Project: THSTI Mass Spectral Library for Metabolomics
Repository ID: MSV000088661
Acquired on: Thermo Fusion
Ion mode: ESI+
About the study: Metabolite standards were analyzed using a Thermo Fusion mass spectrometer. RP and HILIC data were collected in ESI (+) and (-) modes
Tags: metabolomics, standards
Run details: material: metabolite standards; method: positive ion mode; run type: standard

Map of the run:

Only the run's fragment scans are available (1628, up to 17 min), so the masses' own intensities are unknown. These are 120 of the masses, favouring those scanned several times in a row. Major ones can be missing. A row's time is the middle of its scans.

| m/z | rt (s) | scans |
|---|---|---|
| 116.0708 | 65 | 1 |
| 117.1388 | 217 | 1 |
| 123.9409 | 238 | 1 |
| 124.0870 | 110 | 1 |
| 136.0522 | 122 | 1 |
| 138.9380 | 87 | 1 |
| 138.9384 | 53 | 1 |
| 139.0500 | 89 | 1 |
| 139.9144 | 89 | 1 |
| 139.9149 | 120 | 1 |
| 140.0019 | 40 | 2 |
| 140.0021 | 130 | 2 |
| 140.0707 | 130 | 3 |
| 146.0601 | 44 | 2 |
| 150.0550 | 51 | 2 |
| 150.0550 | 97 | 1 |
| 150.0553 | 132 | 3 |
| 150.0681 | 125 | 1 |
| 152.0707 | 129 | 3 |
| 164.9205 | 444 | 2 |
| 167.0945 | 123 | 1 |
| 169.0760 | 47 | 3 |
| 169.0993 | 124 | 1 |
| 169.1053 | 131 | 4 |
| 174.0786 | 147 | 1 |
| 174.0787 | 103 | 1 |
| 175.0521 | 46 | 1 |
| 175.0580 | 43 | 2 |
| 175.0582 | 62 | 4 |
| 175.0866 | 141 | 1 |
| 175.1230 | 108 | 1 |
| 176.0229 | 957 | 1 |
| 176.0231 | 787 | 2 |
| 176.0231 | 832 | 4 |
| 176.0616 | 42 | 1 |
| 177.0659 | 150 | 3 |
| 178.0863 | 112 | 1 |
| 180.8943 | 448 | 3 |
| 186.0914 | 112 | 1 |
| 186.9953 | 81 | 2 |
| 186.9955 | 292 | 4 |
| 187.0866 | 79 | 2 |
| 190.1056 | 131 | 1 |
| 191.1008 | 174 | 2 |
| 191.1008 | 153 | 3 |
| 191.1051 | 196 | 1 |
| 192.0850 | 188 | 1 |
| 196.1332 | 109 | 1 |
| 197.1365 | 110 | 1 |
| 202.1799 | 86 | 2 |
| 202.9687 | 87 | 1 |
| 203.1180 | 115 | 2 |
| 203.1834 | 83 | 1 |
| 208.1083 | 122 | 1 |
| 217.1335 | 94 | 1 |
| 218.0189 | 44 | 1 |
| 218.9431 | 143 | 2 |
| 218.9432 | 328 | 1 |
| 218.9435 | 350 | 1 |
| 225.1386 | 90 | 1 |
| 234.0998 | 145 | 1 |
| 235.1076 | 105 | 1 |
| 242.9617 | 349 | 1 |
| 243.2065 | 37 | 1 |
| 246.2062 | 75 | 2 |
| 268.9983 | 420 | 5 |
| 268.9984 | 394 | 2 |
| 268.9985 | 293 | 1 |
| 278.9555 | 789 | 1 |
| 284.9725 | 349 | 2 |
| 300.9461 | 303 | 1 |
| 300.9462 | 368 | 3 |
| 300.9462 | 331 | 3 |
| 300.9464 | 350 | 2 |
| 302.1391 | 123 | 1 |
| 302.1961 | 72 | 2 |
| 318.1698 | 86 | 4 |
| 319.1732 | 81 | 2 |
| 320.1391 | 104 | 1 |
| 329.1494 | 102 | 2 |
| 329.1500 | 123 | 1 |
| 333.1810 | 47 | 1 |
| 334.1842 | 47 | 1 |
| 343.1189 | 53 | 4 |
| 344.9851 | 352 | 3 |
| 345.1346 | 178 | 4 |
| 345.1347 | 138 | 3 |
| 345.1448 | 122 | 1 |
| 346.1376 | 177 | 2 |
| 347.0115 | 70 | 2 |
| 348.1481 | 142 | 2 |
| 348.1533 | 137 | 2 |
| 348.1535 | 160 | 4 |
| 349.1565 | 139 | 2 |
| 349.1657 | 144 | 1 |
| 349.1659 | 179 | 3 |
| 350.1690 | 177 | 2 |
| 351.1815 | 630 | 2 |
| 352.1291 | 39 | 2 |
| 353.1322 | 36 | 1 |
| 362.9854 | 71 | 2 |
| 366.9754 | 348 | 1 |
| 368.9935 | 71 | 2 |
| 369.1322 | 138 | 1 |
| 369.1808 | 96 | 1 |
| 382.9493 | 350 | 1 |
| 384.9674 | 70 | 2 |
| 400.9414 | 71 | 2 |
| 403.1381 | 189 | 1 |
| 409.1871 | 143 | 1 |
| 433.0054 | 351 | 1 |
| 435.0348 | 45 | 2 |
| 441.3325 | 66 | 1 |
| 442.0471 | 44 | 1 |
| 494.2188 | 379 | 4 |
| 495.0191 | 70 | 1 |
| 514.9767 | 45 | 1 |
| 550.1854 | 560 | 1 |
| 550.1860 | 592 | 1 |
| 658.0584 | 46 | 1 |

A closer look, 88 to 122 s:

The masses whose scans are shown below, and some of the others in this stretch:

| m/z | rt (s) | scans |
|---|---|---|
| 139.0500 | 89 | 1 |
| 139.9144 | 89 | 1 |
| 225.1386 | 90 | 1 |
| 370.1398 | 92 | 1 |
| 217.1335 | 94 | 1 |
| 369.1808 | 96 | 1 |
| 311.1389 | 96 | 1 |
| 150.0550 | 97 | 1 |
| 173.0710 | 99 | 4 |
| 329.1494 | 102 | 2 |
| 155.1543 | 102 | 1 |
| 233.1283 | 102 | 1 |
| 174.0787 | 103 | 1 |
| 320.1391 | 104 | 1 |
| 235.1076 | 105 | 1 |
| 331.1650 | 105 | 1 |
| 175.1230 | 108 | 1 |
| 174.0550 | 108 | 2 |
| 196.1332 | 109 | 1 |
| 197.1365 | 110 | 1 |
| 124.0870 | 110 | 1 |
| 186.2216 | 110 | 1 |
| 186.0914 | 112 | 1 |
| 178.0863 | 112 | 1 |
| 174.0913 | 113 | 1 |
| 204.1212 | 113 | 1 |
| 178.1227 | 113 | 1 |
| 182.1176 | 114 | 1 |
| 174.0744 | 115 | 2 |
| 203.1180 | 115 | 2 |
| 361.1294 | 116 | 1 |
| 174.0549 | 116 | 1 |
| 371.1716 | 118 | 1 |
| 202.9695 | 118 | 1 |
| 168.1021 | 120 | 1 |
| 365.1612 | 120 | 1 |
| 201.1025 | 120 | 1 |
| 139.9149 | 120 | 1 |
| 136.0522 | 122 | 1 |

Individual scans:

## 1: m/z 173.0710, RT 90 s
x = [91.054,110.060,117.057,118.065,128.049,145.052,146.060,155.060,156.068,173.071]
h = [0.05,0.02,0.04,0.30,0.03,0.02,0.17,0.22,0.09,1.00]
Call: Composition C10H9N2O+; not identified further. (p = 1.00)

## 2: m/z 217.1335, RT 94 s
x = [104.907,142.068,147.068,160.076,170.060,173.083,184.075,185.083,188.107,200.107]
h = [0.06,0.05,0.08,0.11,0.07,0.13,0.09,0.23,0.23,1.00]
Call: Assigned product ions: 200.107 C13H14NO+, 188.107 C12H14NO+, 160.076 C10H10NO+. Likely formula C13H16N2O ([M+H]+, ion C13H17N2O+). (p = 0.94).
Candidates for C13H16N2O [M+H]+, with the chance of each: 1,1-dimethyl-2,3,4,9-tetrahydropyrido[3,4-b]indol-7-ol, CC1(C)NCCc2c1[nH]c1cc(O)ccc21 (0.15); 1-ethyl-2,3,4,9-tetrahydro-1H-pyrido[3,4-b]indol-6-ol, CCC1NCCc2c1[nH]c1ccc(O)cc21 (0.06); 1,1-dimethyl-2,3,4,9-tetrahydropyrido[3,4-b]indol-6-ol, CC1(C)NCCc2c1[nH]c1ccc(O)cc21 (in silico) (0.04); none of these (0.75)

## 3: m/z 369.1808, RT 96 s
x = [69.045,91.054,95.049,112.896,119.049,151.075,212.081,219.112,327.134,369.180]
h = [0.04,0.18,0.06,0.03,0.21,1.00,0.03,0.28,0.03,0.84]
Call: Composition C21H25N2O4+; not identified further. (p = 0.99) Likely class: Phenols.

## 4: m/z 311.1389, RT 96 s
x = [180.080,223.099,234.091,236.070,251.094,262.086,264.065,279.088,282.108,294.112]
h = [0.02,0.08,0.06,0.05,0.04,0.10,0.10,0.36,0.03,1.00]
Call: Assigned ions: 294.112 C18H16NO3+, 262.086 C17H12NO2+. Likely formula C18H18N2O3 ([M+H]+, ion C18H19N2O3+). (p = 0.70)

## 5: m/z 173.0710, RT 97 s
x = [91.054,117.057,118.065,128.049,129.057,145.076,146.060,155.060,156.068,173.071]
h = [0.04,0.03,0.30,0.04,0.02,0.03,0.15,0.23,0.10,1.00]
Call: Composition C10H9N2O+; not identified further. (p = 1.00)

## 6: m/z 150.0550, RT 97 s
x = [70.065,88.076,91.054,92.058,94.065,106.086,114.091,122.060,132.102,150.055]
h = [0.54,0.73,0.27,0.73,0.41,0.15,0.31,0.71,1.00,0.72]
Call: Composition C8H8NO2+; not identified further.

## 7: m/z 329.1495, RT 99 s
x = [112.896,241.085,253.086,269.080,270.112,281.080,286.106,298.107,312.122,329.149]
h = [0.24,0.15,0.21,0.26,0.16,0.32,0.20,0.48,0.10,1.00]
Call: Likely formula C18H20N2O4 ([M+H]+, ion C18H21N2O4+). (p = 0.92)

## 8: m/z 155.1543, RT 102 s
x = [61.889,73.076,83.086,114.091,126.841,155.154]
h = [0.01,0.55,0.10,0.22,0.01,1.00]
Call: Fragments: 83.086 C6H11+, 73.076 C3H9N2+. Composition C9H19N2+; not identified further. (p = 0.99). Likely class: Organonitrogen compounds.
Candidates for C9H18N2 [M+H]+, with the chance of each: N'-cyclohexyl-N,N-dimethylmethanimidamide, CN(C)C=NC1CCCCC1 (0.14); N'-cyclohexylpropanimidamide, CCC(N)=NC1CCCCC1 (0.11); N-cyclohexyl-N-methylethanimidamide, CC(=N)N(C)C1CCCCC1 (0.03); none of these (0.72)

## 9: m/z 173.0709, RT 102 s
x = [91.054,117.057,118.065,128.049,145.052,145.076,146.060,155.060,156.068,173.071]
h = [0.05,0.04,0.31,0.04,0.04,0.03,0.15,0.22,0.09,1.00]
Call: Assigned ions: 155.060 C10H7N2+, 146.060 C9H8NO+, 118.065 C8H8N+. Likely formula C10H8N2O ([M+H]+, ion C10H9N2O+). (p = 0.94)

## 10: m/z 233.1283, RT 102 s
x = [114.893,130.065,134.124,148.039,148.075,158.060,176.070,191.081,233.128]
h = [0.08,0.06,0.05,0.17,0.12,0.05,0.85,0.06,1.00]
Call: Composition C13H17N2O2+; not identified further. (p = 0.90)

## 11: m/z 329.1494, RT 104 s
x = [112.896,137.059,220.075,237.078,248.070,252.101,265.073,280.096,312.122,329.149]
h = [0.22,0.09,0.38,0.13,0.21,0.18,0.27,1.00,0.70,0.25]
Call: Likely formula C18H20N2O4 ([M+H]+, ion C18H21N2O4+). (p = 0.79)

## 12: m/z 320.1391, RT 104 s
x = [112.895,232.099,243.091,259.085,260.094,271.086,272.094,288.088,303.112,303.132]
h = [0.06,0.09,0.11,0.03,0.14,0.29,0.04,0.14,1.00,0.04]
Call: [M+H]+ of C19H17N3O2; best candidate, uncertain: COc1cc(-c2nc(CN)cc3c2[nH]c2ccccc23)ccc1O. (p = 0.58).
Candidates for C19H17N3O2 [M+H]+, with the chance of each: COc1cc(-c2nc(CN)cc3c2[nH]c2ccccc23)ccc1O (0.58); none of these (0.42)

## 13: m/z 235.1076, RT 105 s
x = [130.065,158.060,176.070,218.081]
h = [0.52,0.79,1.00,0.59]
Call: Likely formula C12H14N2O3 ([M+H]+, ion C12H15N2O3+). (p = 0.80)

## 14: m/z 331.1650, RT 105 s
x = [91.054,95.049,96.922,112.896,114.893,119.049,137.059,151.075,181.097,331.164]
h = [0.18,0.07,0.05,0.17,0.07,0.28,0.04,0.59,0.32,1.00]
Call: Likely formula C18H22N2O4 ([M+H]+, ion C18H23N2O4+). (p = 0.84)

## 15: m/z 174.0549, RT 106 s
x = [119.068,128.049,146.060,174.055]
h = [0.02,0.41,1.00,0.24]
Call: Assigned ions: 146.060 C9H8NO+, 128.049 C9H6N+. Likely formula C10H7NO2 ([M+H]+, ion C10H8NO2+). (p = 0.99).
Candidates for C10H7NO2 [M+H]+, with the chance of each: 2-quinolinecarboxylic acid, O=C(O)c1ccc2ccccc2n1 (0.47); none of these (0.53)

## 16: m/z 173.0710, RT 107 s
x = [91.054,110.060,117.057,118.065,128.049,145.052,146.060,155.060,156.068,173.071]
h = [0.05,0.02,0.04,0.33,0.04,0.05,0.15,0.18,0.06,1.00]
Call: Composition C10H9N2O+; not identified further. (p = 1.00)

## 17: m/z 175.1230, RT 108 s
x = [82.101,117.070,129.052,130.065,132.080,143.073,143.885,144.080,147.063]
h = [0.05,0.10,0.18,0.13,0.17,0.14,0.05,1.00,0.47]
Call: Likely N-Methyltryptamine, CNCCc1c[nH]c2ccccc12 or a close isomer (C11H14N2, [M+H]+). (p = 0.71). Likely class: Indoles and derivatives.
Candidates for C11H14N2 [M+H]+, with the chance of each: N-Methyltryptamine, CNCCc1c[nH]c2ccccc12 (0.39); none of these (0.61)

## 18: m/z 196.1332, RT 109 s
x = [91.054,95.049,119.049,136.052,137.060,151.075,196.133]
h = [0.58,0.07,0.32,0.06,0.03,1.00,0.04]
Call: Assigned product ions: 151.075 C9H11O2+, 119.049 C8H7O+, 91.054 C7H7+. Composition C11H18NO2+; not identified further. (p = 1.00) Likely class: Phenols.

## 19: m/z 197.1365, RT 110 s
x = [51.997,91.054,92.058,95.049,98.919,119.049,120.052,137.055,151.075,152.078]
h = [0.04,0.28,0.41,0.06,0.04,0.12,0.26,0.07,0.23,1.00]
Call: Composition C11H18NO2+; not identified further. What was isolated is the M+1 isotope of that ion.

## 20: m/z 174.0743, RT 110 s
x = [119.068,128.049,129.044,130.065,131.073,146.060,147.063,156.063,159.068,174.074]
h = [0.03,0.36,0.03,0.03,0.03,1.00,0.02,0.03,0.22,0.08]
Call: Likely formula C10H8N2O ([M+H]+, ion C10H9N2O+). What was isolated is the M+1 isotope of that ion. (p = 0.80)

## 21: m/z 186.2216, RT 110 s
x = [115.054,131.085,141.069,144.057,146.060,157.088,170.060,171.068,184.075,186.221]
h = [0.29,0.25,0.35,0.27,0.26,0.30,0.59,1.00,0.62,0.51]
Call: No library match. No formula scored well.

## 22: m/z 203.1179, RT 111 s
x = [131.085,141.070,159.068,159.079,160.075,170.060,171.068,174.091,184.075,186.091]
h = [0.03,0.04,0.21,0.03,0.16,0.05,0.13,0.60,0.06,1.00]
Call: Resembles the [M+H]+ spectrum of Tetrahydroharmine (COc1ccc2c3c([nH]c2c1)C(C)NCC3, m/z 217.1335); the precursor differs by -CH2. So [M+H]+ of C12H14N2O. Probably one CH2 fewer (demethylated form or lower homolog); the site is not known. The link is tentative.

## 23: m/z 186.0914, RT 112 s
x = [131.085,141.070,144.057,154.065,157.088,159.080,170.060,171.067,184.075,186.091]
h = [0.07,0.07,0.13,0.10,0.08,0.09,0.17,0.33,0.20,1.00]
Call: Appears at about the same time as scan 22, and the two masses fit one molecule, C12H14N2O, as [M+H]+ there and [M+H-NH3]+ here. The ion is then C12H12NO+.

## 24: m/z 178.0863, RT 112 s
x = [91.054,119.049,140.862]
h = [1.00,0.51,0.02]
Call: Peaks explained: 119.049 C8H7O+, 91.054 C7H7+. Composition C10H12NO2+; not identified further. (p = 1.00)

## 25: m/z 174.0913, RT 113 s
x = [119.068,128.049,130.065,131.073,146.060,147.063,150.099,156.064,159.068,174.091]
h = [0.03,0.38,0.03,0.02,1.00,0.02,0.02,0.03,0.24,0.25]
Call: Composition C11H12NO+; not identified further. May be an in-source fragment. (p = 0.99)

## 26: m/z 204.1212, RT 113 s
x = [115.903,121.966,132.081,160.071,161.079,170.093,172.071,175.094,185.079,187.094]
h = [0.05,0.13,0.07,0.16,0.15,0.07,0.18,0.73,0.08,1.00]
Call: Composition C12H15N2O+; not identified further. What was isolated is the M+1 isotope of that ion.

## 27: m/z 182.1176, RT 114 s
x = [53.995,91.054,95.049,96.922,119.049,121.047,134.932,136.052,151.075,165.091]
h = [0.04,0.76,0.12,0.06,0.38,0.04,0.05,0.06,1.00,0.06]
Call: Composition C10H16NO2+; not identified further. (p = 1.00) Likely class: Phenols.

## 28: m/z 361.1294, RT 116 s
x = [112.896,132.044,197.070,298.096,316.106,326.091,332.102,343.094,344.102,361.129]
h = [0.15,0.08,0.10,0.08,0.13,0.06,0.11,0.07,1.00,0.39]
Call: Likely formula C20H16N4O3 ([M+H]+, ion C20H17N4O3+). (p = 0.84)

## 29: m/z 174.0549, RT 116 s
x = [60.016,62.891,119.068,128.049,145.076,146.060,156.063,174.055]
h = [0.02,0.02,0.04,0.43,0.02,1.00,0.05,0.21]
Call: Fragments: 146.060 C9H8NO+, 128.049 C9H6N+. Likely formula C10H7NO2 ([M+H]+, ion C10H8NO2+). (p = 0.99).
Candidates for C10H7NO2 [M+H]+, with the chance of each: 2-quinolinecarboxylic acid, O=C(O)c1ccc2ccccc2n1 (0.47); none of these (0.53)

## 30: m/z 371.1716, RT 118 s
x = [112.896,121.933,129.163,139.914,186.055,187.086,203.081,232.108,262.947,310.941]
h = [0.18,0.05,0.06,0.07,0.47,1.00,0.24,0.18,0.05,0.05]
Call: Assigned product ions: 187.086 C11H11N2O+, 186.055 C11H8NO2+. Ion formula probably C19H23N4O4+. (p = 0.79)

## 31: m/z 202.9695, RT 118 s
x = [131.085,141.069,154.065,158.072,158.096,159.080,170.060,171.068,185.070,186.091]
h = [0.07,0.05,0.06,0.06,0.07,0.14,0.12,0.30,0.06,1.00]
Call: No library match. No formula scored well.

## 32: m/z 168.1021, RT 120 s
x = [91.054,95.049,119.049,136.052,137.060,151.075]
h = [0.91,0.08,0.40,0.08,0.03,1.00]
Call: Composition C9H14NO2+; not identified further. (p = 1.00) Likely class: Phenols.

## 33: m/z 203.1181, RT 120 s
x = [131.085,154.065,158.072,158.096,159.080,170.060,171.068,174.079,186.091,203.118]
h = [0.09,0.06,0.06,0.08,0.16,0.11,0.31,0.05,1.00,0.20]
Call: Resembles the [M+H]+ spectrum of 2-Methyl-5-hydroxytryptamine (Cc1[nH]c2ccc(O)cc2c1CCN, m/z 191.1179); the precursor differs by +C. Formula C12H14N2O, [M+H]+. The formula is firmer than the structure.

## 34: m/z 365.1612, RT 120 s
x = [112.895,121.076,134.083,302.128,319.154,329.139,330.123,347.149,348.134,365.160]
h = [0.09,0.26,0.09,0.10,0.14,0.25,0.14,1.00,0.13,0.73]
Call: Likely formula C20H20N4O3 ([M+H]+, ion C20H21N4O3+). (p = 0.79)

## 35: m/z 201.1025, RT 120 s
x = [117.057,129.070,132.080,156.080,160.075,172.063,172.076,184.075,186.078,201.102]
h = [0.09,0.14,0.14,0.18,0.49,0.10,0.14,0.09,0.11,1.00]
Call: Fragment formulas: 160.075 C10H10NO+, 156.080 C11H10N+, 129.070 C10H9+. Composition C12H13N2O+; not identified further. (p = 1.00) Likely class: Harmala alkaloids.

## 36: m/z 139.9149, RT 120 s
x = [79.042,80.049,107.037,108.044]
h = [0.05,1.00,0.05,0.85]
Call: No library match. No formula scored well.

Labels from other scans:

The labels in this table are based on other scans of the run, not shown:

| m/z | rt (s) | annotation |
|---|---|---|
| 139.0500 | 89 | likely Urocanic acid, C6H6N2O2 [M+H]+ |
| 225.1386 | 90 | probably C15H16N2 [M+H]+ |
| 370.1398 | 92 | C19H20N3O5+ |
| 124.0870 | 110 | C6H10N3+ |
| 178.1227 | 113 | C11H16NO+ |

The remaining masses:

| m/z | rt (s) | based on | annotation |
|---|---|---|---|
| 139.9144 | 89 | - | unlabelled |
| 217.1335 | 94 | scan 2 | probably C13H16N2O [M+H]+ |
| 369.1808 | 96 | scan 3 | C21H25N2O4+ |
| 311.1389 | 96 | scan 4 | probably C18H18N2O3 [M+H]+ |
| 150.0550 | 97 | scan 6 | probably C8H8NO2+ |
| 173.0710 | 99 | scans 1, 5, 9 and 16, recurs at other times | probably C10H8N2O [M+H]+ (perhaps background, or a peak's tail) |
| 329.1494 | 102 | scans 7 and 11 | probably C18H20N2O4 [M+H]+ |
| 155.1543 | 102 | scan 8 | C9H19N2+ |
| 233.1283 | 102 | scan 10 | C13H17N2O2+ |
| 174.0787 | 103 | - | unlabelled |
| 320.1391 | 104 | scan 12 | tentatively COc1cc(-c2nc(CN)cc3c2[nH]c2ccccc23)ccc1O, C19H17N3O2 [M+H]+ |
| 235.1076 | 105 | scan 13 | probably C12H14N2O3 [M+H]+ |
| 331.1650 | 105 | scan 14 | probably C18H22N2O4 [M+H]+ |
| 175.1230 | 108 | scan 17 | likely N-Methyltryptamine or an isomer, C11H14N2 [M+H]+ |
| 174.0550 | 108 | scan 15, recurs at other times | probably C10H7NO2 [M+H]+ (perhaps background, or a peak's tail) |
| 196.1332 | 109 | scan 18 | C11H18NO2+ |
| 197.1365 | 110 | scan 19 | perhaps an isotope peak of C11H18NO2+ |
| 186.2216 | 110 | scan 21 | unlabelled |
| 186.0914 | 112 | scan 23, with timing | probably [M+H-NH3]+ of the molecule that gives 203.1180 (C12H14N2O) |
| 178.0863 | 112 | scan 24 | C10H12NO2+ |
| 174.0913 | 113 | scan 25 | C11H12NO+ |
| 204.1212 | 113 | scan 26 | perhaps an isotope peak of C12H15N2O+ |
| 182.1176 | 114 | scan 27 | C10H16NO2+ |
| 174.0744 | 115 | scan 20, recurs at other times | perhaps an isotope peak of C10H9N2O+ (perhaps background, or a peak's tail) |
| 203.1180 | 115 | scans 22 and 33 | probably C12H14N2O [M+H]+ |
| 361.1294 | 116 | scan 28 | probably C20H16N4O3 [M+H]+ |
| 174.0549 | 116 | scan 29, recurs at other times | probably C10H7NO2 [M+H]+ (perhaps background, or a peak's tail) |
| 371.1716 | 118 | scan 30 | tentatively C19H23N4O4+ |
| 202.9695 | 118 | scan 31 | unlabelled |
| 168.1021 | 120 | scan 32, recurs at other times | C9H14NO2+ (perhaps background, or a peak's tail) |
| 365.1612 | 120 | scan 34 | probably C20H20N4O3 [M+H]+ |
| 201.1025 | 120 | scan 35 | C12H13N2O+ |
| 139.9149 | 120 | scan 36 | unlabelled |
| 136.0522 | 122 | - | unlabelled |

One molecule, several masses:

- At 115 s, 2 masses probably come from one molecule, C12H14N2O: 203.1180 [M+H]+ and 186.0914 [M+H-NH3]+.